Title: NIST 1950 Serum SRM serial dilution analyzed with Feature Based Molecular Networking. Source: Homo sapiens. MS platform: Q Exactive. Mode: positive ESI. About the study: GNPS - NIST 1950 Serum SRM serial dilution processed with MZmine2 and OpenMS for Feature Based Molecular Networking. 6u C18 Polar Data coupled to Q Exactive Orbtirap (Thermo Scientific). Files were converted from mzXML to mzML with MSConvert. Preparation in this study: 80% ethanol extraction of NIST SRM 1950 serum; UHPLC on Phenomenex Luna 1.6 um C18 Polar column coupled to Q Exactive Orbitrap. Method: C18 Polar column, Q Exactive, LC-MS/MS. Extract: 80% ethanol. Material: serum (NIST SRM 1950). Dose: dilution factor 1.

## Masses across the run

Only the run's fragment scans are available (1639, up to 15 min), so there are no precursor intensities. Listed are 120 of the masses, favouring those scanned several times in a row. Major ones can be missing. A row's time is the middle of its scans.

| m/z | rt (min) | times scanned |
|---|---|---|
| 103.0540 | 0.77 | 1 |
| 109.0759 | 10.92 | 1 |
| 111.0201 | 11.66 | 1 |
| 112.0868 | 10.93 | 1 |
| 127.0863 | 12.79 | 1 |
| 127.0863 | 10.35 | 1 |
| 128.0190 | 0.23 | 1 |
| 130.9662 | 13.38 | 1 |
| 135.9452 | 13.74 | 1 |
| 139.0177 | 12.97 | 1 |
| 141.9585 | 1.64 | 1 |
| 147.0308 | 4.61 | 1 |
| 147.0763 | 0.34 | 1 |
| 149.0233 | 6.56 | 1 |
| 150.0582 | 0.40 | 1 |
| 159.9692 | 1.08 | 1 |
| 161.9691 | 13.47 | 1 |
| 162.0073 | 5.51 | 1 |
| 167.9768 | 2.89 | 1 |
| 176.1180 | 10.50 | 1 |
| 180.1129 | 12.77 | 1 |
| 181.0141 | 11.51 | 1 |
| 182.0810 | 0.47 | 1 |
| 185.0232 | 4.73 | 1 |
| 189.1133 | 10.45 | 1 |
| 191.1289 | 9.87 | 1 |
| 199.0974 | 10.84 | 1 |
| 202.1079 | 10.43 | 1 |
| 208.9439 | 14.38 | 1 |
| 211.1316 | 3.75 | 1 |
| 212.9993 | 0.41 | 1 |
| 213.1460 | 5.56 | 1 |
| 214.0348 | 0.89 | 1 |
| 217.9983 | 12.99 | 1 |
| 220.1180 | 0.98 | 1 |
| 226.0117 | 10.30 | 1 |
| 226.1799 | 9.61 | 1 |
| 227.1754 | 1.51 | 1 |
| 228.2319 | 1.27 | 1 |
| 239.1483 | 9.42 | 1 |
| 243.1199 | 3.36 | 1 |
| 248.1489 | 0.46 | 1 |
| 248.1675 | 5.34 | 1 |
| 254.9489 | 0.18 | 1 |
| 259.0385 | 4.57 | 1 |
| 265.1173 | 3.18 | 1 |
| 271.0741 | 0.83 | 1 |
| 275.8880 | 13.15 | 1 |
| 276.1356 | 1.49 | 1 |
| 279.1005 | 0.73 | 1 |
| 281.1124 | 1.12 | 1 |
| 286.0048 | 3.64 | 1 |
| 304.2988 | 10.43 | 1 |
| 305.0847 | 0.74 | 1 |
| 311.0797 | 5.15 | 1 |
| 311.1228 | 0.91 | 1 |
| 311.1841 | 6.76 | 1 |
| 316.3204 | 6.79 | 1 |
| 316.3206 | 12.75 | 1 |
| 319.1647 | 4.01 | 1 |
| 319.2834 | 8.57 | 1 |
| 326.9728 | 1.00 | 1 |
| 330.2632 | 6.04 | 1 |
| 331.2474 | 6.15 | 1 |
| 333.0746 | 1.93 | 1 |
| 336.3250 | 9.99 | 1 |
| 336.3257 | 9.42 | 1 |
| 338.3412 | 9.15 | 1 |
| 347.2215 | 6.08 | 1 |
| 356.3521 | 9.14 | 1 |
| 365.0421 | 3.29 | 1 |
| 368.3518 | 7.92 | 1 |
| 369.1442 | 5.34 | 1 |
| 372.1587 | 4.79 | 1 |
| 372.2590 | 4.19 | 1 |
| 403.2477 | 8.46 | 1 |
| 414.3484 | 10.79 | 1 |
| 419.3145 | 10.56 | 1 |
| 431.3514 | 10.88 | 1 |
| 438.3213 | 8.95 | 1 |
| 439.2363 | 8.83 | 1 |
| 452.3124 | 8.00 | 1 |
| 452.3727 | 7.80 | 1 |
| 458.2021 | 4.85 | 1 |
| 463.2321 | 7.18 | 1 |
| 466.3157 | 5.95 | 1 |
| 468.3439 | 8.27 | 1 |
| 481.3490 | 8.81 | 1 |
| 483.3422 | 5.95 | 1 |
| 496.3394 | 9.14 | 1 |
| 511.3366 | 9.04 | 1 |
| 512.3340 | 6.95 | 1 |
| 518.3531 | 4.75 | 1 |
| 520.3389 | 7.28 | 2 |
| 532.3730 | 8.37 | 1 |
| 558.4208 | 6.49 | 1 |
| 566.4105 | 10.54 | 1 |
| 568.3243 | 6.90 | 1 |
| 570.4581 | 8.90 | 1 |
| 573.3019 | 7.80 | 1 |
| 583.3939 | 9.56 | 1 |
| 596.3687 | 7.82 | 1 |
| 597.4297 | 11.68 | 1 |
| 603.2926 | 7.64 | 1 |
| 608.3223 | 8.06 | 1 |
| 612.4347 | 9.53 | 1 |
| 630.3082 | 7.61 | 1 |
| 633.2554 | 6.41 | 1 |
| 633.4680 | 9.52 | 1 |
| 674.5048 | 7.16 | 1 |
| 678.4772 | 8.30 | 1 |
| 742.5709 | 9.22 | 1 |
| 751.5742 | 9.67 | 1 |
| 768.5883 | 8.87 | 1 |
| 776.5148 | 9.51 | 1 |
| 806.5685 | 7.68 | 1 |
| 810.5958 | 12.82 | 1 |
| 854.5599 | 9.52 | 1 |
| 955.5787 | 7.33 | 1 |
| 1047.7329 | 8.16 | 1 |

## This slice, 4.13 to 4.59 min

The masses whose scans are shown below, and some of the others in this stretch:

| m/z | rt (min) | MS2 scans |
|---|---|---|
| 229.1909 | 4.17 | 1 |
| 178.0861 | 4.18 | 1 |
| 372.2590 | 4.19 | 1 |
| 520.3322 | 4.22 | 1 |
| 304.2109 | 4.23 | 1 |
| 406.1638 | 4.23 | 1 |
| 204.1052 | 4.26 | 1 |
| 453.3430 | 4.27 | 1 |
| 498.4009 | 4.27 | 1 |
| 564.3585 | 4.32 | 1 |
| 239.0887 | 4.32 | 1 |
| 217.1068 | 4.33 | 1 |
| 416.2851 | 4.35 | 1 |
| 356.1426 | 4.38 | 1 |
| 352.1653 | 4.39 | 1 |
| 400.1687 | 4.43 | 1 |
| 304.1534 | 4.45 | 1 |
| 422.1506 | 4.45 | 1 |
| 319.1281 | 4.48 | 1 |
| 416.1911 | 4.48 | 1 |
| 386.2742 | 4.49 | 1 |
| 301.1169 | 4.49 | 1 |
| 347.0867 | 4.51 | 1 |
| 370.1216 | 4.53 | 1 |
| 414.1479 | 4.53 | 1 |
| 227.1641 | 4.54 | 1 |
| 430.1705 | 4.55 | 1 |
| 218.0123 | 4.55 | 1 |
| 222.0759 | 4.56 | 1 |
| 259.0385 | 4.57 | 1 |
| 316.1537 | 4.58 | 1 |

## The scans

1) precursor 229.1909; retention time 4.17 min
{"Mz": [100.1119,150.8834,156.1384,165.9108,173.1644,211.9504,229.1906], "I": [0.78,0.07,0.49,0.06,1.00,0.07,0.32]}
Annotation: Likely N-[6-(propanoylamino)hexyl]propanamide, CCC(=O)NCCCCCCNC(=O)CC (C12H24N2O2, [M+H]+). Likely class: Carboxylic acids and derivatives.
Ranked candidates for C12H24N2O2 [M+H]+:
  N-[6-(propanoylamino)hexyl]propanamide, CCC(=O)NCCCCCCNC(=O)CC: 73%
  other: 27%
Peak formulas, by exact mass:
  m/z 229.1906 C12H25N2O2+ precursor
  m/z 173.1644 C9H21N2O+ from *NCCCCCCNC(=O)CC
  m/z 156.1384 C9H18NO+ from *CCCCCCNC(=O)CC
  m/z 100.1119 C6H14N+ (loss of C6H11NO2)

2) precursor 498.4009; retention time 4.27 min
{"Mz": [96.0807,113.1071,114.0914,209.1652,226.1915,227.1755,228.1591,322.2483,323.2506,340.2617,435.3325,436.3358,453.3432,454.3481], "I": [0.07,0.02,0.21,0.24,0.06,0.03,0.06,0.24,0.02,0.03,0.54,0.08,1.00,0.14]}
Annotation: Losses from the precursor: C2H7N to 453.3432. Small ions: 114.0914 C6H12NO+, 96.0807 C6H10N+. Formula: undetermined. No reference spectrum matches.

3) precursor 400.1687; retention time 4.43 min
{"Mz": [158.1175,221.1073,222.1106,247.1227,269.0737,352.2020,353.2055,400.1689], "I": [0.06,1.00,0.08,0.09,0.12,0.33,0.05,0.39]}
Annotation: Level 2: Quetiapine Sulfoxide | C21H25N3O3S | [M+H]+ | [O-][S+]1c2ccccc2N=C(N2CCN(CCOCCO)CC2)c2ccccc21 A positional isomer or stereoisomer could give the same spectrum. (Benzothiazepines).
Peak formulas, by exact mass:
  m/z 400.1689 C21H26N3O3S+ precursor
  m/z 352.2020 C21H26N3O2+ (loss of OS)
  m/z 269.0737 C15H13N2OS+ (loss of C6H13NO2)
  m/z 247.1227 C17H15N2+ (loss of C4H11NO3S)
  m/z 221.1073 C15H13N2+ (loss of C6H13NO3S)
  m/z 158.1175 C8H16NO2+

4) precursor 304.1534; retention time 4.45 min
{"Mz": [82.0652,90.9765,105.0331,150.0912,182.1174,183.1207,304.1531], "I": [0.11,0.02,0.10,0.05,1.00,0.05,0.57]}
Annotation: [M+H]+, C17H21NO4, COC(=O)C1C(OC(=O)c2ccccc2)CC2CCC1N2C, Cocaine [level 2]. Belongs to Benzenoids / Benzene and substituted derivatives.
Peak formulas, by exact mass:
  m/z 304.1531 C17H22NO4+ precursor
  m/z 182.1174 C10H16NO2+ from *C1CC2CCC(C1C(=O)OC)N2C
  m/z 150.0912 C9H12NO+ (loss of C8H10O3)
  m/z 105.0331 C7H5O+ benzoyl
  m/z 82.0652 C5H8N+

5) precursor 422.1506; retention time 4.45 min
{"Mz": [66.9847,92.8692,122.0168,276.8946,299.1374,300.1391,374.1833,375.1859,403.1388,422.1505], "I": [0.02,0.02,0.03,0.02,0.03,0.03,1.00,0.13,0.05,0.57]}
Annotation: Comes out with scan 3, and together they fit one molecule, C21H25N3O3S, as [M+H]+ there and [M+Na]+ here. C21H25N3O3S, seen as [M+Na]+; assigned to Quetiapine Sulfoxide, [O-][S+]1c2ccccc2N=C(N2CCN(CCOCCO)CC2)c2ccccc21. Likely class: Benzothiazepines. Another ion of the same compound would help confirm this.
Peak formulas, by exact mass:
  m/z 422.1505 C21H25N3NaO3S+ precursor
  m/z 374.1833 C21H25N3NaO2+ (loss of OS)

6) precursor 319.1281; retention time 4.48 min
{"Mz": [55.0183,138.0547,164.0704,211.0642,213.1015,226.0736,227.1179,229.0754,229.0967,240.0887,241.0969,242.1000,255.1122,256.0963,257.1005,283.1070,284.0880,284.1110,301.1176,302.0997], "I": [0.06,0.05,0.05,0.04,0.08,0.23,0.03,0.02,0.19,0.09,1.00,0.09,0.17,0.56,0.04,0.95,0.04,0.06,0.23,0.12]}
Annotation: Likely formula C16H18N2O5 ([M+H]+, ion C16H19N2O5+).
Ranked candidates for C16H18N2O5 [M+H]+:
  C=CC1=C(C)C(=O)NC1(O)C=C1NC(=O)C(CCC(=O)O)=C1C: 19%
  C=CC1=C(C)C(=O)NC1=CC1(O)NC(=O)C(CCC(=O)O)=C1C: 8%
  C=CC1=C(C)C(O)(C=C2NC(=O)C(CCC(=O)O)=C2C)NC1=O: 6%
  other: 67%
Peak formulas, by exact mass:
  m/z 301.1176 C16H17N2O4+ (loss of H2O)
  m/z 283.1070 C16H15N2O3+ (loss of 2 H2O)
  m/z 256.0963 C15H14NO3+ (loss of CH5NO2)
  m/z 255.1122 C15H15N2O2+ (loss of CH2O2 + H2O)
  m/z 241.0969 C14H13N2O2+ (loss of C2H6O3)
  m/z 229.0967 C13H13N2O2+ (loss of C3H6O3)
  m/z 226.0736 C13H10N2O2+•
  m/z 213.1015 C13H13N2O+ (loss of C3H6O4)
  m/z 164.0704 C9H10NO2+ (loss of C7H9NO3)
  m/z 138.0547 C7H8NO2+ (loss of C9H11NO3)
  m/z 55.0183 C3H3O+

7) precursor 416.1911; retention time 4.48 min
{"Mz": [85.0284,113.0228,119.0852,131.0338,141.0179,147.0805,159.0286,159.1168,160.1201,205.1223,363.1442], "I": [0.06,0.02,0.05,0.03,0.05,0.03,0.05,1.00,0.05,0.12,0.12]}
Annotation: Likely formula C19H26O9 ([M+NH4]+, ion C19H30NO9+).
Peak formulas, by exact mass:
  m/z 363.1442 C19H23O7+ (loss of 2 H2O + NH3)
  m/z 205.1223 C13H17O2+
  m/z 159.1168 C12H15+
  m/z 159.0286 C6H7O5+
  m/z 141.0179 C6H5O4+
  m/z 119.0852 C9H11+
  m/z 85.0284 C4H5O2+

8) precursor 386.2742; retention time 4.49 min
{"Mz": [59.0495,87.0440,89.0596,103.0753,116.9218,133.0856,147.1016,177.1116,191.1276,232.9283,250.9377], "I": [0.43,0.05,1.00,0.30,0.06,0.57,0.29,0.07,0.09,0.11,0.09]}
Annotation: Likely formula C17H36O8 ([M+NH4]+, ion C17H40NO8+). Likely class: Organooxygen compounds.
Peak formulas, by exact mass:
  m/z 191.1276 C9H19O4+
  m/z 177.1116 C8H17O4+
  m/z 147.1016 C7H15O3+
  m/z 133.0856 C6H13O3+
  m/z 103.0753 C5H11O2+
  m/z 89.0596 C4H9O2+
  m/z 87.0440 C4H7O2+
  m/z 59.0495 C3H7O+

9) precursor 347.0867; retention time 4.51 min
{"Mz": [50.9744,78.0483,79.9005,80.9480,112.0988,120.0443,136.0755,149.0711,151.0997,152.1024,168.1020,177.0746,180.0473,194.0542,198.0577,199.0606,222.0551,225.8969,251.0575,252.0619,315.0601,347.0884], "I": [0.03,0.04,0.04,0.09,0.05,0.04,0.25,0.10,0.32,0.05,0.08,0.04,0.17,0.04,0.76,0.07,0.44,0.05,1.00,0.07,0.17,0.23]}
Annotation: Losses from the precursor: CH4O to 315.0601. Small ions: 136.0755 C8H10NO+. Formula: undetermined. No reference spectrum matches.

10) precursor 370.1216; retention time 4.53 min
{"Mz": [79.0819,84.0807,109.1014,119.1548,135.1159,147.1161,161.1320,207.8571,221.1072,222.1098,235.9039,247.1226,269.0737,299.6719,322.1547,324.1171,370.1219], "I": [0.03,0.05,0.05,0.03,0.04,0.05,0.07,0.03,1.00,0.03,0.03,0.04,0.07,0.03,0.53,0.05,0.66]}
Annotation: Likely formula C19H19N3O3S ([M+H]+, ion C19H20N3O3S+). Likely class: Benzothiazepines.
Ranked candidates for C19H19N3O3S [M+H]+:
  O=C(O)CN1CCN(C2=Nc3ccccc3S(=O)c3ccccc32)CC1 (in silico): 22%
  other: 78%
Peak formulas, by exact mass:
  m/z 370.1219 C19H20N3O3S+ precursor
  m/z 324.1171 C18H18N3OS+ (loss of CH2O2)
  m/z 322.1547 C19H20N3O2+ (loss of OS)
  m/z 269.0737 C15H13N2OS+ (loss of C4H7NO2)
  m/z 221.1072 C15H13N2+ (loss of C4H7NO3S)
  m/z 147.1161 C11H15+
  m/z 109.1014 C8H13+
  m/z 84.0807 C5H10N+

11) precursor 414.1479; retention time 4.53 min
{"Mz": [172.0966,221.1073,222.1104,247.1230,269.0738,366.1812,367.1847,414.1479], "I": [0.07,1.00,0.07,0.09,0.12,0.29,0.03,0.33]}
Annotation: Likely formula C21H23N3O4S ([M+H]+, ion C21H24N3O4S+). Likely class: Benzothiazepines.
Ranked candidates for C21H23N3O4S [M+H]+:
  O=C(O)COCCN1CCN(C2=Nc3ccccc3S(=O)c3ccccc32)CC1 (in silico): 20%
  other: 80%
Peak formulas, by exact mass:
  m/z 414.1479 C21H24N3O4S+ precursor
  m/z 366.1812 C21H24N3O3+ (loss of OS)
  m/z 269.0738 C15H13N2OS+ (loss of C6H11NO3)
  m/z 247.1230 C17H15N2+ (loss of C4H9NO4S)
  m/z 221.1073 C15H13N2+ (loss of C6H11NO4S)
  m/z 172.0966 C8H14NO3+

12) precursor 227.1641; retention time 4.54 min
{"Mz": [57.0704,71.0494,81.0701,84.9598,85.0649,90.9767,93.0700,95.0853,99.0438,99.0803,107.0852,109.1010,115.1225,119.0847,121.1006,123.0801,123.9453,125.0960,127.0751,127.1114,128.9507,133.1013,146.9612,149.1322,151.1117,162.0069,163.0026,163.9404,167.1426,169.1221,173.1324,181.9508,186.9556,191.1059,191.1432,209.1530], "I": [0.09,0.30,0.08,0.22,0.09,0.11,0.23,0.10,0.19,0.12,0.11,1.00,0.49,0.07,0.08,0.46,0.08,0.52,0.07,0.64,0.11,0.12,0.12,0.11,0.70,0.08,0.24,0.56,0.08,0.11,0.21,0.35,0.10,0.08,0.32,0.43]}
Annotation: Composition C13H23O3+; not identified further.
Peak formulas, by exact mass:
  m/z 209.1530 C13H21O2+ (loss of H2O)
  m/z 191.1432 C13H19O+ (loss of 2 H2O)
  m/z 173.1324 C13H17+ (loss of 3 H2O)
  m/z 169.1221 C10H17O2+ (loss of C3H6O)
  m/z 167.1426 C11H19O+ (loss of C2H4O2)
  m/z 151.1117 C10H15O+ (loss of C3H8O2)
  m/z 149.1322 C11H17+ (loss of C2H6O3)
  m/z 133.1013 C10H13+
  m/z 127.1114 C8H15O+ (loss of C5H8O2)
  m/z 127.0751 C7H11O2+ (loss of C6H12O)
  m/z 125.0960 C8H13O+ (loss of C5H10O2)
  m/z 123.0801 C8H11O+ (loss of C5H12O2)
  m/z 121.1006 C9H13+ (loss of C4H10O3)
  m/z 119.0847 C9H11+
  m/z 109.1010 C8H13+ (loss of C5H10O3)
  m/z 107.0852 C8H11+ (loss of C5H12O3)
  m/z 99.0803 C6H11O+ (loss of C7H12O2)
  m/z 99.0438 C5H7O2+ (loss of C8H16O)
  m/z 95.0853 C7H11+ (loss of C6H12O3)
  m/z 93.0700 C7H9+ (loss of C6H14O3)
  m/z 85.0649 C5H9O+ (loss of C8H14O2)
  m/z 81.0701 C6H9+ (loss of C7H14O3)
  m/z 71.0494 C4H7O+ (loss of C9H16O2)
  m/z 57.0704 C4H9+ (loss of C9H14O3)

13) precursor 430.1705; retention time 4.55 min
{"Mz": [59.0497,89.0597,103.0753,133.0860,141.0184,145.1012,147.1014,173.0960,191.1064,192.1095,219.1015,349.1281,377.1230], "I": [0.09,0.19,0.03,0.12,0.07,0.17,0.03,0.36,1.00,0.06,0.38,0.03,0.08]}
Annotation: Likely formula C19H24O10 ([M+NH4]+, ion C19H28NO10+).
Ranked candidates for C19H24O10 [M+NH4]+:
  CC(Cc1ccc(C(C)C(=O)OC2OC(C(=O)O)C(O)C(O)C2O)cc1)C(=O)O: 35%
  CC(Cc1ccc(C(C)C(=O)O)cc1)C(=O)OC1OC(C(=O)O)C(O)C(O)C1O (in silico): 4%
  other: 61%
Peak formulas, by exact mass:
  m/z 377.1230 C19H21O8+ (loss of 2 H2O + NH3)
  m/z 219.1015 C13H15O3+
  m/z 191.1064 C12H15O2+
  m/z 173.0960 C12H13O+
  m/z 145.1012 C11H13+
  m/z 141.0184 C6H5O4+
  m/z 133.0860 C6H13O3+
  m/z 89.0597 C4H9O2+
  m/z 59.0497 C3H7O+

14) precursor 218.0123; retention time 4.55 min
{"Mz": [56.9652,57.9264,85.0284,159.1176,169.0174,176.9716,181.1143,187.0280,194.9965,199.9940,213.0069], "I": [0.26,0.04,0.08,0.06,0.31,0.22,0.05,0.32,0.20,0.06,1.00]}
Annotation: Likely metal adduct ion.

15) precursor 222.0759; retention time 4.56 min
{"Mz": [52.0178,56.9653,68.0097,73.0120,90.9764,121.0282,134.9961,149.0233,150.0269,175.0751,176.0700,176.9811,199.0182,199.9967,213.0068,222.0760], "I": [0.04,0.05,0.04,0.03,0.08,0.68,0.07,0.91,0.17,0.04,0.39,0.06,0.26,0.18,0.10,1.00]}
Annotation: Composition C11H12NO4+; not identified further.
Peak formulas, by exact mass:
  m/z 222.0760 C11H12NO4+ precursor
  m/z 176.0700 C10H10NO2+ (loss of CH2O2)
  m/z 149.0233 C8H5O3+ (loss of C3H7NO)
  m/z 121.0282 C7H5O2+ (loss of C4H7NO2)
  m/z 52.0178 C3H2N+ (loss of C8H10O4)

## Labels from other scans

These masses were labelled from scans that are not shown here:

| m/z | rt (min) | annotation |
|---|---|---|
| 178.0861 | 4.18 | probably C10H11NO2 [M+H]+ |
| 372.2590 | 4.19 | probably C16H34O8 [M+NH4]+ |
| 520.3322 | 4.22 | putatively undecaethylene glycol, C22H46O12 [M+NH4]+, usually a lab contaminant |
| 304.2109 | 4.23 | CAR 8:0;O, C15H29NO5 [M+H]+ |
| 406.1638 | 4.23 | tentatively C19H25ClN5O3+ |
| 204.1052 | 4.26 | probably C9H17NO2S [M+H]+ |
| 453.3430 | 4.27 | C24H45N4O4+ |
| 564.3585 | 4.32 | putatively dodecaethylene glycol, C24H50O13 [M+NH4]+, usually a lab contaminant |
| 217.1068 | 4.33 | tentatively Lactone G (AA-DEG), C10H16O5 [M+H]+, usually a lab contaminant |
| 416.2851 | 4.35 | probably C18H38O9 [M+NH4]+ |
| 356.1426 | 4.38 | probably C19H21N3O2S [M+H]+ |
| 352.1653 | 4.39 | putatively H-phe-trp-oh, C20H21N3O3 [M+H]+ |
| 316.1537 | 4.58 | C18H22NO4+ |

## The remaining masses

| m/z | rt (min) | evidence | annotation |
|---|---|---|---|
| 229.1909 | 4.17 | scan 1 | likely N-[6-(propanoylamino)hexyl]propanamide, C12H24N2O2 [M+H]+ |
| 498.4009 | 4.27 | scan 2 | unknown |
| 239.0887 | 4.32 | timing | probably [M+Na]+ of the molecule that gives 217.1068 (tentatively Lactone G (AA-DEG)), usually a lab contaminant |
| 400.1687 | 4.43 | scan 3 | putatively Quetiapine Sulfoxide, C21H25N3O3S [M+H]+ |
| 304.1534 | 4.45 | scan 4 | putatively Cocaine, C17H21NO4 [M+H]+ |
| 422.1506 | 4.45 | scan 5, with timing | probably [M+Na]+ of the molecule that gives 400.1687 (putatively Quetiapine Sulfoxide) |
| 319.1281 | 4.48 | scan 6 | probably C16H18N2O5 [M+H]+ |
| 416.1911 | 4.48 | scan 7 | probably C19H26O9 [M+NH4]+ |
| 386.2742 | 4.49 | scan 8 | probably C17H36O8 [M+NH4]+ |
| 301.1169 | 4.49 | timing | probably [M+H-H2O]+ of the molecule that gives 319.1281 (C16H18N2O5) |
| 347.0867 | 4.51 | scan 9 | unknown |
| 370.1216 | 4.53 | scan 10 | probably C19H19N3O3S [M+H]+ |
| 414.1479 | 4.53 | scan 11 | probably C21H23N3O4S [M+H]+ |
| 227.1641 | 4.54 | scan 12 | C13H23O3+ |
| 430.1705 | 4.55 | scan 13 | probably C19H24O10 [M+NH4]+ |
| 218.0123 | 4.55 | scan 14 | probably a metal adduct ion |
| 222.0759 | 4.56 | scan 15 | C11H12NO4+ |
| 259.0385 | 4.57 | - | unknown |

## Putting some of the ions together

- At 4.33 min, 2 masses probably come from one molecule, tentatively Lactone G (AA-DEG) (C10H16O5), usually a lab contaminant: 217.1068 [M+H]+ and 239.0887 [M+Na]+.
- At 4.43 min, 2 masses probably come from one molecule, putatively Quetiapine Sulfoxide (C21H25N3O3S): 400.1687 [M+H]+ and 422.1506 [M+Na]+.
- At 4.48 min, 2 masses probably come from one molecule, C16H18N2O5: 319.1281 [M+H]+ and 301.1169 [M+H-H2O]+.